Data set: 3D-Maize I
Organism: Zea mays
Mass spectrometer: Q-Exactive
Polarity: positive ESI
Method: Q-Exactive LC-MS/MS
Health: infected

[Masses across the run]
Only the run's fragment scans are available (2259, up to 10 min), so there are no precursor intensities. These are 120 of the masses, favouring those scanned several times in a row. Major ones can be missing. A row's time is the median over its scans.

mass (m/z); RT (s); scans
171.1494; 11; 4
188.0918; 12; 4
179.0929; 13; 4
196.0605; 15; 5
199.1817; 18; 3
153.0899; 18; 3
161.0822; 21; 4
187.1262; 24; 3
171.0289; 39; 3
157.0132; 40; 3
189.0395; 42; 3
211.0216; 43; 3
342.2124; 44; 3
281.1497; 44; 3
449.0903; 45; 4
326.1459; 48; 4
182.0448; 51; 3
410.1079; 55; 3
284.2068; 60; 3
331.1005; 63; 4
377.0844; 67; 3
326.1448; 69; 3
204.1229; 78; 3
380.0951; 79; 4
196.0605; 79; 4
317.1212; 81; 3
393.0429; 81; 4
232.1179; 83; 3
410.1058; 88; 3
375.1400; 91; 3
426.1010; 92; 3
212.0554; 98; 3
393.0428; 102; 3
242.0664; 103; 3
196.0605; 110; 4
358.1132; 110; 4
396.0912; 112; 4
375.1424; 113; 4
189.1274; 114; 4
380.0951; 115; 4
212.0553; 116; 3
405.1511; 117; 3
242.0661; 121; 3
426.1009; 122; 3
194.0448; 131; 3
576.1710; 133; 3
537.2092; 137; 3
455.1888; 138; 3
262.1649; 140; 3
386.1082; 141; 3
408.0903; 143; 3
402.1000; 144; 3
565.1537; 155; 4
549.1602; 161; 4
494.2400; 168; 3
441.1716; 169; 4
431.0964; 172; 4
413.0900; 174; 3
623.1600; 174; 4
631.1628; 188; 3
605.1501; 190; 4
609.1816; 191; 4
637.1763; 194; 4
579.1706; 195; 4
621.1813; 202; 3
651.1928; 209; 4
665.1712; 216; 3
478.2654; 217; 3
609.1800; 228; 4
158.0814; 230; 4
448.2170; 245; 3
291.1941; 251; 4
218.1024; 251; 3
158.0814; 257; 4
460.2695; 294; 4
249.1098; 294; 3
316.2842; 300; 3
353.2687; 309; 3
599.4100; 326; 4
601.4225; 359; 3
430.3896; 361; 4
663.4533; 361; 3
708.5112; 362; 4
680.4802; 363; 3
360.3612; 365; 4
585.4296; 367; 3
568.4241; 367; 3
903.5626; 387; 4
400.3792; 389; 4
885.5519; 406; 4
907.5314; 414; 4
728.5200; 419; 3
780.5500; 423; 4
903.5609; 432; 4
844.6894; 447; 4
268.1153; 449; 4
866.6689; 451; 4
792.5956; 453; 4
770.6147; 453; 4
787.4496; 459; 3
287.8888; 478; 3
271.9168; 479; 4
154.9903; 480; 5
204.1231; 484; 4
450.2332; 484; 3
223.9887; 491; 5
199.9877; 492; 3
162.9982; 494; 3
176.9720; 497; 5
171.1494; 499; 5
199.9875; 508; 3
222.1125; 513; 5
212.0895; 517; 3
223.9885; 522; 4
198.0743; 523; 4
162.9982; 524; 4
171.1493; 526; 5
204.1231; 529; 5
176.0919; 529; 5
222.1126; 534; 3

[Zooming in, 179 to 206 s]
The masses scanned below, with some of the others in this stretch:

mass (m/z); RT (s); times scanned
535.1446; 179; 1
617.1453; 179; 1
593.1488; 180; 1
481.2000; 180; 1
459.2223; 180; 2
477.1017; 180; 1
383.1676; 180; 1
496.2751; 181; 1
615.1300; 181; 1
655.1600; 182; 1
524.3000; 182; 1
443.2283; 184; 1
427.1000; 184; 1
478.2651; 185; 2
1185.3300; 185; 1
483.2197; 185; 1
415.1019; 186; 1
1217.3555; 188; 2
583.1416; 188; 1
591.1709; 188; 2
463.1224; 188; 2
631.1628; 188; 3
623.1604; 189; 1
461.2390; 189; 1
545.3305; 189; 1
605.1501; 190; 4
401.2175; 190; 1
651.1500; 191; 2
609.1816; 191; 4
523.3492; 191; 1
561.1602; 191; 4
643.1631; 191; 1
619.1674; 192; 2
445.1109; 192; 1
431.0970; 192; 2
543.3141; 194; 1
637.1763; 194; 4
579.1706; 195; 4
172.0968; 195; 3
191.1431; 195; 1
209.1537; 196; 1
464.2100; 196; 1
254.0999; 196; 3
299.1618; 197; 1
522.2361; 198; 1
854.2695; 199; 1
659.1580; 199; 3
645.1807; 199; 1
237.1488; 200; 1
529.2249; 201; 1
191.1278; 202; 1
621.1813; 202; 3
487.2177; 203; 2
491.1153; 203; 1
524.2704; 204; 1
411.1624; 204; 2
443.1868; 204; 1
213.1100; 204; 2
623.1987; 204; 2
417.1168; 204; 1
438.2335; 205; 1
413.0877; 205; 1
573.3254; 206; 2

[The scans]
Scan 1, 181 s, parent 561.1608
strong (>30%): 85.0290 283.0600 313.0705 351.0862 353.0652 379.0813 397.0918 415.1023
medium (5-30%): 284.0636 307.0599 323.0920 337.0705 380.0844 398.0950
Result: cassiaoccidentalin A, CC1OC(c2c(O)cc3oc(-c4ccc(O)cc4)cc(=O)c3c2O)C(OC2OC(C)C(O)C(O)C2O)C(=O)C1O or a close isomer (C27H28O13, [M+H]+). Class: Flavonoids.
Ranked candidates for C27H28O13 [M+H]+:
- cassiaoccidentalin A, CC1OC(c2c(O)cc3oc(-c4ccc(O)cc4)cc(=O)c3c2O)C(OC2OC(C)C(O)C(O)C2O)C(=O)C1O 17%
- CC1OC(c2c(O)cc(O)c3c(=O)cc(-c4ccc(O)cc4)oc23)C(OC2OC(C)C(O)C(O)C2O)C(=O)C1O 4%
- something else 79%

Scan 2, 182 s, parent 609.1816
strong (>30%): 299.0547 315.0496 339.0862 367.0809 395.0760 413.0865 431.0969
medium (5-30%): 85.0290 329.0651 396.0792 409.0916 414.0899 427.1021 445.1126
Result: [M+H]+ of C28H32O15. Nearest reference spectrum Diosmin, COc1ccc(-c2cc(=O)c3c(O)cc(OC4OC(COC5OC(C)C(O)C(O)C5O)C(O)C(O)C4O)cc3o2)cc1O; the fit is partial, so an isomer is as likely. Compound class: Phenylpropanoids and polyketides / Flavonoids.

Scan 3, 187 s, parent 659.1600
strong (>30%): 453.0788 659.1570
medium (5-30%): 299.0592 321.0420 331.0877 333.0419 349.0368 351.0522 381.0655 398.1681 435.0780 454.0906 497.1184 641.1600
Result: Ion C29H32NaO16+, likely [M+Na]+ of C29H32O16; structure open. Class: Flavonoids.

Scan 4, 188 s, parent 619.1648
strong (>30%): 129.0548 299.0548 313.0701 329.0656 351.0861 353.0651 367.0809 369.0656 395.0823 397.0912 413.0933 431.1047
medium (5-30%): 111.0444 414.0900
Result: Ion C29H31O15+, likely [M+H]+ of C29H30O15; structure open. Class: Flavonoids.

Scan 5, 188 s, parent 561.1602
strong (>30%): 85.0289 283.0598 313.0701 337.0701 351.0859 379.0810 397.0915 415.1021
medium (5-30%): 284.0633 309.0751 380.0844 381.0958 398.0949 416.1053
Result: cassiaoccidentalin A, CC1OC(c2c(O)cc3oc(-c4ccc(O)cc4)cc(=O)c3c2O)C(OC2OC(C)C(O)C(O)C2O)C(=O)C1O or a close isomer (C27H28O13, [M+H]+). Class: Flavonoids.
Ranked candidates for C27H28O13 [M+H]+:
- cassiaoccidentalin A, CC1OC(c2c(O)cc3oc(-c4ccc(O)cc4)cc(=O)c3c2O)C(OC2OC(C)C(O)C(O)C2O)C(=O)C1O 17%
- CC1OC(c2c(O)cc(O)c3c(=O)cc(-c4ccc(O)cc4)oc23)C(OC2OC(C)C(O)C(O)C2O)C(=O)C1O 4%
- something else 79%

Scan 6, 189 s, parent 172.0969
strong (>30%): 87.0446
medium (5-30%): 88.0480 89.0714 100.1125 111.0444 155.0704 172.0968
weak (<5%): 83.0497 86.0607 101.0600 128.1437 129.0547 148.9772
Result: The ion is C8H14NO3+.

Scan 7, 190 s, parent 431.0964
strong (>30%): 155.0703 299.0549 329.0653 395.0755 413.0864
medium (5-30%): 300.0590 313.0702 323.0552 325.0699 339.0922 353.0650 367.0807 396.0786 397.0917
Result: Neutral losses: H2O to 413.0864, 2 H2O to 395.0755, CH2O2 + H2O to 367.0807, C5H8O4 to 299.0549. Ion C21H19O10+, likely [M+H]+ of C21H18O10; structure open. Class: Flavonoids.
Ranked candidates for C21H18O10 [M+H]+:
- Derhamnosylmaysin, CC1OC(c2c(O)cc3oc(-c4ccc(O)c(O)c4)cc(=O)c3c2O)C(O)C(O)C1=O 12%
- something else 88%

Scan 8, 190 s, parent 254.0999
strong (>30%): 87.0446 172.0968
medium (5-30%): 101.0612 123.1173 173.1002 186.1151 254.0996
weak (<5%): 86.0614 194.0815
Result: Tentatively 2-[acetyl(2-acetyloxyethyl)amino]ethyl acetate, CC(=O)OCCN(CCOC(C)=O)C(C)=O (C10H17NO5, [M+Na]+). Class: Carboxylic acids and derivatives.
Ranked candidates for C10H17NO5 [M+Na]+:
- 2-[acetyl(2-acetyloxyethyl)amino]ethyl acetate, CC(=O)OCCN(CCOC(C)=O)C(C)=O 65%
- something else 35%

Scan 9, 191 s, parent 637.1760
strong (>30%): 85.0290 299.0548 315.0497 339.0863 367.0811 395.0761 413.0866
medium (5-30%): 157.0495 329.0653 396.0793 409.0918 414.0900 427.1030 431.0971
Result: Ion C29H33O16+, likely [M+H]+ of C29H32O16; structure open.

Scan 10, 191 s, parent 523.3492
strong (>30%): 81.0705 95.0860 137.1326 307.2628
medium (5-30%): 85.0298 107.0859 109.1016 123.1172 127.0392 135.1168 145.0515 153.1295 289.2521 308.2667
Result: Low-mass fragments fit 137.1326 C10H17+, 123.1172 C9H15+, 109.1016 C8H13+, 95.0860 C7H11+, 81.0705 C6H9+.

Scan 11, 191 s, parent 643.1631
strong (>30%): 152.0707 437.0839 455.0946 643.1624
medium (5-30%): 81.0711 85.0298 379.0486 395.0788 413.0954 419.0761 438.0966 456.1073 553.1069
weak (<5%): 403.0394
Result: [M+Na]+ of C29H32O15; a weak lead is CC(=O)OC1C(OC2C(c3c(O)cc4oc(-c5ccc(O)cc5)cc(=O)c4c3O)OC(CO)C(O)C2O)OC(C)C(O)C1O or something close to it. Class: Flavonoids.

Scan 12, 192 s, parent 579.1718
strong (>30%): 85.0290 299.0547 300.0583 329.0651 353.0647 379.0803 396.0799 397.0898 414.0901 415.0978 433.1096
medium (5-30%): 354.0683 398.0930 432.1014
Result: Ion C27H31O14+, likely [M+H]+ of C27H30O14; structure open.

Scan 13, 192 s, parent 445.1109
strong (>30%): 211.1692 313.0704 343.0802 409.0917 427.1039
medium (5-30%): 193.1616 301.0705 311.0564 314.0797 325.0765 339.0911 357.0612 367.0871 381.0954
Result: Neutral losses: 2 H2O to 409.0917, CH2O2 + H2O to 381.0954, C5H8O4 to 313.0704. Candidate ion formulas, none certain: C14H25N2O12S+, score 0.17.

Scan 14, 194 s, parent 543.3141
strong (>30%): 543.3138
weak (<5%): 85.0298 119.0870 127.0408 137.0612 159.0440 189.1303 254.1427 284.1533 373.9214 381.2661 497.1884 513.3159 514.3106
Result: Best ion formula, uncertain: C26H48NaO10+. This scan alone may not settle the call.

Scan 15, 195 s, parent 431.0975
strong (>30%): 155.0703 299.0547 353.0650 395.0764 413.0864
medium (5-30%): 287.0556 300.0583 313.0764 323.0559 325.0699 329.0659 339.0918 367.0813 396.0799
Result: The ion is C21H19O10+. Class: Flavonoids. May be an in-source fragment.

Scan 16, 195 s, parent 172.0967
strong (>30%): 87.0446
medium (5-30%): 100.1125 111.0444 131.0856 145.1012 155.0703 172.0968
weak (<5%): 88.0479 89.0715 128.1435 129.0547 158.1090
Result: The ion is C8H14NO3+.

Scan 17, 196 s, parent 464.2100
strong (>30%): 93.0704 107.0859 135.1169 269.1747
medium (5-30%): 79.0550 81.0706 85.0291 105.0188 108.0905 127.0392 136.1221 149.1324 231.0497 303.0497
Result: Low-mass fragments fit 135.1169 C10H15+, 107.0859 C8H11+, 105.0188 C3H5O4+, 93.0704 C7H9+, 85.0291 C4H5O2+.

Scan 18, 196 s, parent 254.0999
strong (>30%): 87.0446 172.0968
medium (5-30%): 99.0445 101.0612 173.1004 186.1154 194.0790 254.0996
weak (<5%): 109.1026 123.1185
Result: Tentatively 2-[acetyl(2-acetyloxyethyl)amino]ethyl acetate, CC(=O)OCCN(CCOC(C)=O)C(C)=O (C10H17NO5, [M+Na]+). Class: Carboxylic acids and derivatives.
Ranked candidates for C10H17NO5 [M+Na]+:
- 2-[acetyl(2-acetyloxyethyl)amino]ethyl acetate, CC(=O)OCCN(CCOC(C)=O)C(C)=O 64%
- something else 36%

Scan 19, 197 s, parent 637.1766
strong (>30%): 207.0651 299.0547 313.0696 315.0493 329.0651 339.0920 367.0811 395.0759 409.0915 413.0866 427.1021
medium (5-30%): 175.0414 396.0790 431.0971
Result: Ion C29H33O16+, likely [M+H]+ of C29H32O16; structure open.

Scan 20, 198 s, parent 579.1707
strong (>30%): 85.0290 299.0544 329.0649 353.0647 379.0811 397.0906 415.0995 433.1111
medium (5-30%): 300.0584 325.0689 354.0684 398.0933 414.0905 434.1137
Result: Ion C27H31O14+, likely [M+H]+ of C27H30O14; structure open. Class: Flavonoids.

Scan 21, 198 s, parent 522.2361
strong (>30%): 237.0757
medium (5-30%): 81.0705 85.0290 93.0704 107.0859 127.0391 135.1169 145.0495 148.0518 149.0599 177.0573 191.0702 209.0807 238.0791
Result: Low-mass fragments fit 135.1169 C10H15+, 107.0859 C8H11+, 93.0704 C7H9+, 85.0290 C4H5O2+, 81.0705 C6H9+.

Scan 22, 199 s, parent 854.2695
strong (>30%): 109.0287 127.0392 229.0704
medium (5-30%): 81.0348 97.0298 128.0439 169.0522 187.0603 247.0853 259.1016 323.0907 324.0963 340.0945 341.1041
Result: Best ion formula, uncertain: C38H48NO21+.

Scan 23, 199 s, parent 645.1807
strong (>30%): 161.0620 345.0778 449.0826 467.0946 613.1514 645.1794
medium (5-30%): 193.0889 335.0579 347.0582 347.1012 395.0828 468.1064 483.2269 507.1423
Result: Ion C29H34NaO15+, likely [M+Na]+ of C29H34O15; structure open. This scan alone may not settle the call.

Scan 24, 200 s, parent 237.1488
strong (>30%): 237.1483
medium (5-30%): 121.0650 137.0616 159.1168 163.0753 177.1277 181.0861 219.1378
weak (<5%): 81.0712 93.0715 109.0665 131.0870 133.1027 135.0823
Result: Neutral losses: H2O to 219.1378, C4H8 to 181.0861, C2H4O2 to 177.1277. Ion C14H21O3+, likely [M+H]+ of C14H20O3; structure open. This scan alone may not settle the call.

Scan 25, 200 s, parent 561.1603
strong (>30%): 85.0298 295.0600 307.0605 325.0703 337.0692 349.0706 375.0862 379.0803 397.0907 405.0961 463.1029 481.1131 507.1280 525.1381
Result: Ion C27H29O13+, likely [M+H]+ of C27H28O13; structure open. Class: Flavonoids.

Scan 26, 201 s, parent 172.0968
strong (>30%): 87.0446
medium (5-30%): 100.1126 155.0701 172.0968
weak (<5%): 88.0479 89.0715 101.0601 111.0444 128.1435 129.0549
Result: The ion is C8H14NO3+.

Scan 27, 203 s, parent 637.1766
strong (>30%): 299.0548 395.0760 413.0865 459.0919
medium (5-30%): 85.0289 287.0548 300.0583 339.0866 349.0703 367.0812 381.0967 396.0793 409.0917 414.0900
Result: Ion C29H33O16+, likely [M+H]+ of C29H32O16; structure open.

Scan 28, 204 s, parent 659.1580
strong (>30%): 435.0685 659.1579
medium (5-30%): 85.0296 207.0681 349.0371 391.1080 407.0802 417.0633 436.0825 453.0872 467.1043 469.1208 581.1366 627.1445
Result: Ion C29H32NaO16+, likely [M+Na]+ of C29H32O16; structure open.

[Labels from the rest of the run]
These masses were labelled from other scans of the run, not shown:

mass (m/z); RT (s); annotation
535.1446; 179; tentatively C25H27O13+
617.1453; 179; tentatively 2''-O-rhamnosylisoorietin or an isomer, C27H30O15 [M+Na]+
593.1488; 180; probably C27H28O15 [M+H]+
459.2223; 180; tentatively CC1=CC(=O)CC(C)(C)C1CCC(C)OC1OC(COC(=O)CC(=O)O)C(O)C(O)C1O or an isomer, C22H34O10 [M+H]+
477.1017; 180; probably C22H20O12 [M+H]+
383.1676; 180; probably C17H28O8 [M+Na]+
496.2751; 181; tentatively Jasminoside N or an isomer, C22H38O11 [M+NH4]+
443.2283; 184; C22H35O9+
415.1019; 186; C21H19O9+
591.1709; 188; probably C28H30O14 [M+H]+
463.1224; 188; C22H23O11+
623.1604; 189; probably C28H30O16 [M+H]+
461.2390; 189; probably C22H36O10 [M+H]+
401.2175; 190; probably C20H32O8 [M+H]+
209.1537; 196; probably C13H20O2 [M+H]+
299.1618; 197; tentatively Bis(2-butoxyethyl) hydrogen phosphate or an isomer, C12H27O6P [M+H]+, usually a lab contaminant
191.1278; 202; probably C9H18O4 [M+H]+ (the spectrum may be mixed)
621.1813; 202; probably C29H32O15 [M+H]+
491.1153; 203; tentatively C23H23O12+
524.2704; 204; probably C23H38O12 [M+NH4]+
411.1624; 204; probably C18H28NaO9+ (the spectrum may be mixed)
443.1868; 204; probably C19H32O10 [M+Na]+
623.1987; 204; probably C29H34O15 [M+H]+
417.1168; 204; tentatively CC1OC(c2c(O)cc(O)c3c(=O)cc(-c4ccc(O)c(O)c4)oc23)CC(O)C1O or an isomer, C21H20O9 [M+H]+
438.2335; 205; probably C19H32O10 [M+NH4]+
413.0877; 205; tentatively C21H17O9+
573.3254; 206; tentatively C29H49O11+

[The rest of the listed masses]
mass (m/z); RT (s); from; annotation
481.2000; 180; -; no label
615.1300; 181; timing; probably [M+Na]+ of the molecule that gives 593.1488 (C27H28O15)
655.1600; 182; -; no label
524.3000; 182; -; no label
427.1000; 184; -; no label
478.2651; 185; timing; probably [M+NH4]+ of the molecule that gives 461.2390 (C22H36O10)
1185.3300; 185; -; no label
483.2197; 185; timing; probably [M+Na]+ of the molecule that gives 461.2390 (C22H36O10)
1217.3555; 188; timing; probably [2M+H]+ of the molecule that gives 609.1816 (tentatively Diosmin or an isomer)
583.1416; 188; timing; probably [M+Na]+ of the molecule that gives 561.1602 (cassiaoccidentalin A or an isomer)
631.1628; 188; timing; probably [M+Na]+ of the molecule that gives 609.1816 (tentatively Diosmin or an isomer)
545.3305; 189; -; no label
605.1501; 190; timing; probably [M+H-H2O]+ of the molecule that gives 623.1604 (C28H30O16)
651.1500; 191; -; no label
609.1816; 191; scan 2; tentatively Diosmin or an isomer, C28H32O15 [M+H]+
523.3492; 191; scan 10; no label
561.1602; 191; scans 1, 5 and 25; cassiaoccidentalin A or an isomer, C27H28O13 [M+H]+
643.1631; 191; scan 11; tentatively CC(=O)OC1C(OC2C(c3c(O)cc4oc(-c5ccc(O)cc5)cc(=O)c4c3O)OC(CO)C(O)C2O)OC(C)C(O)C1O or an isomer, C29H32O15 [M+Na]+
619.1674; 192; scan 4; probably C29H30O15 [M+H]+
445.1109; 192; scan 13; no label
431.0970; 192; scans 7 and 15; probably C21H18O10 [M+H]+
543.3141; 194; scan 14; tentatively C26H48NaO10+
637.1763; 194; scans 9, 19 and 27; probably C29H32O16 [M+H]+
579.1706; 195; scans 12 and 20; probably C27H30O14 [M+H]+
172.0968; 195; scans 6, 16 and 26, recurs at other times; C8H14NO3+ (perhaps background, or a peak's tail)
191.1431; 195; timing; probably [M+H-H2O]+ of the molecule that gives 209.1537 (C13H20O2)
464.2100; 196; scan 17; no label
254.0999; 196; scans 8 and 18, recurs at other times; tentatively 2-[acetyl(2-acetyloxyethyl)amino]ethyl acetate, C10H17NO5 [M+Na]+, usually a lab contaminant (perhaps background, or a peak's tail)
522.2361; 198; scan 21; no label
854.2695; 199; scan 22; tentatively C38H48NO21+
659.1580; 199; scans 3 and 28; probably C29H32O16 [M+Na]+
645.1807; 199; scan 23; probably C29H34O15 [M+Na]+
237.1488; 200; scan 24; probably C14H20O3 [M+H]+
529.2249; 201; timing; probably [M+Na]+ of the molecule that gives 524.2704 (C23H38O12)
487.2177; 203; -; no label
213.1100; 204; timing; probably [M+Na]+ of the molecule that gives 191.1278 (C9H18O4)

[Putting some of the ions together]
- At 180 s, 2 masses probably come from one molecule, C27H28O15: 593.1488 [M+H]+ and 615.1300 [M+Na]+.
- At 189 s, 2 masses probably come from one molecule, C28H30O16: 623.1604 [M+H]+ and 605.1501 [M+H-H2O]+.
- At 189 s, 3 masses probably come from one molecule, C22H36O10: 461.2390 [M+H]+, 483.2197 [M+Na]+ and 478.2651 [M+NH4]+.
- At 191 s, 3 masses probably come from one molecule, tentatively Diosmin or an isomer (C28H32O15): 609.1816 [M+H]+, 631.1628 [M+Na]+ and 1217.3555 [2M+H]+.
- At 191 s, 2 masses probably come from one molecule, cassiaoccidentalin A or an isomer (C27H28O13): 561.1602 [M+H]+ and 583.1416 [M+Na]+.
- At 196 s, 2 masses probably come from one molecule, C13H20O2: 209.1537 [M+H]+ and 191.1431 [M+H-H2O]+.
- At 202 s, 2 masses probably come from one molecule, C9H18O4: 191.1278 [M+H]+ and 213.1100 [M+Na]+.
- At 204 s, 2 masses probably come from one molecule, C23H38O12: 524.2704 [M+NH4]+ and 529.2249 [M+Na]+.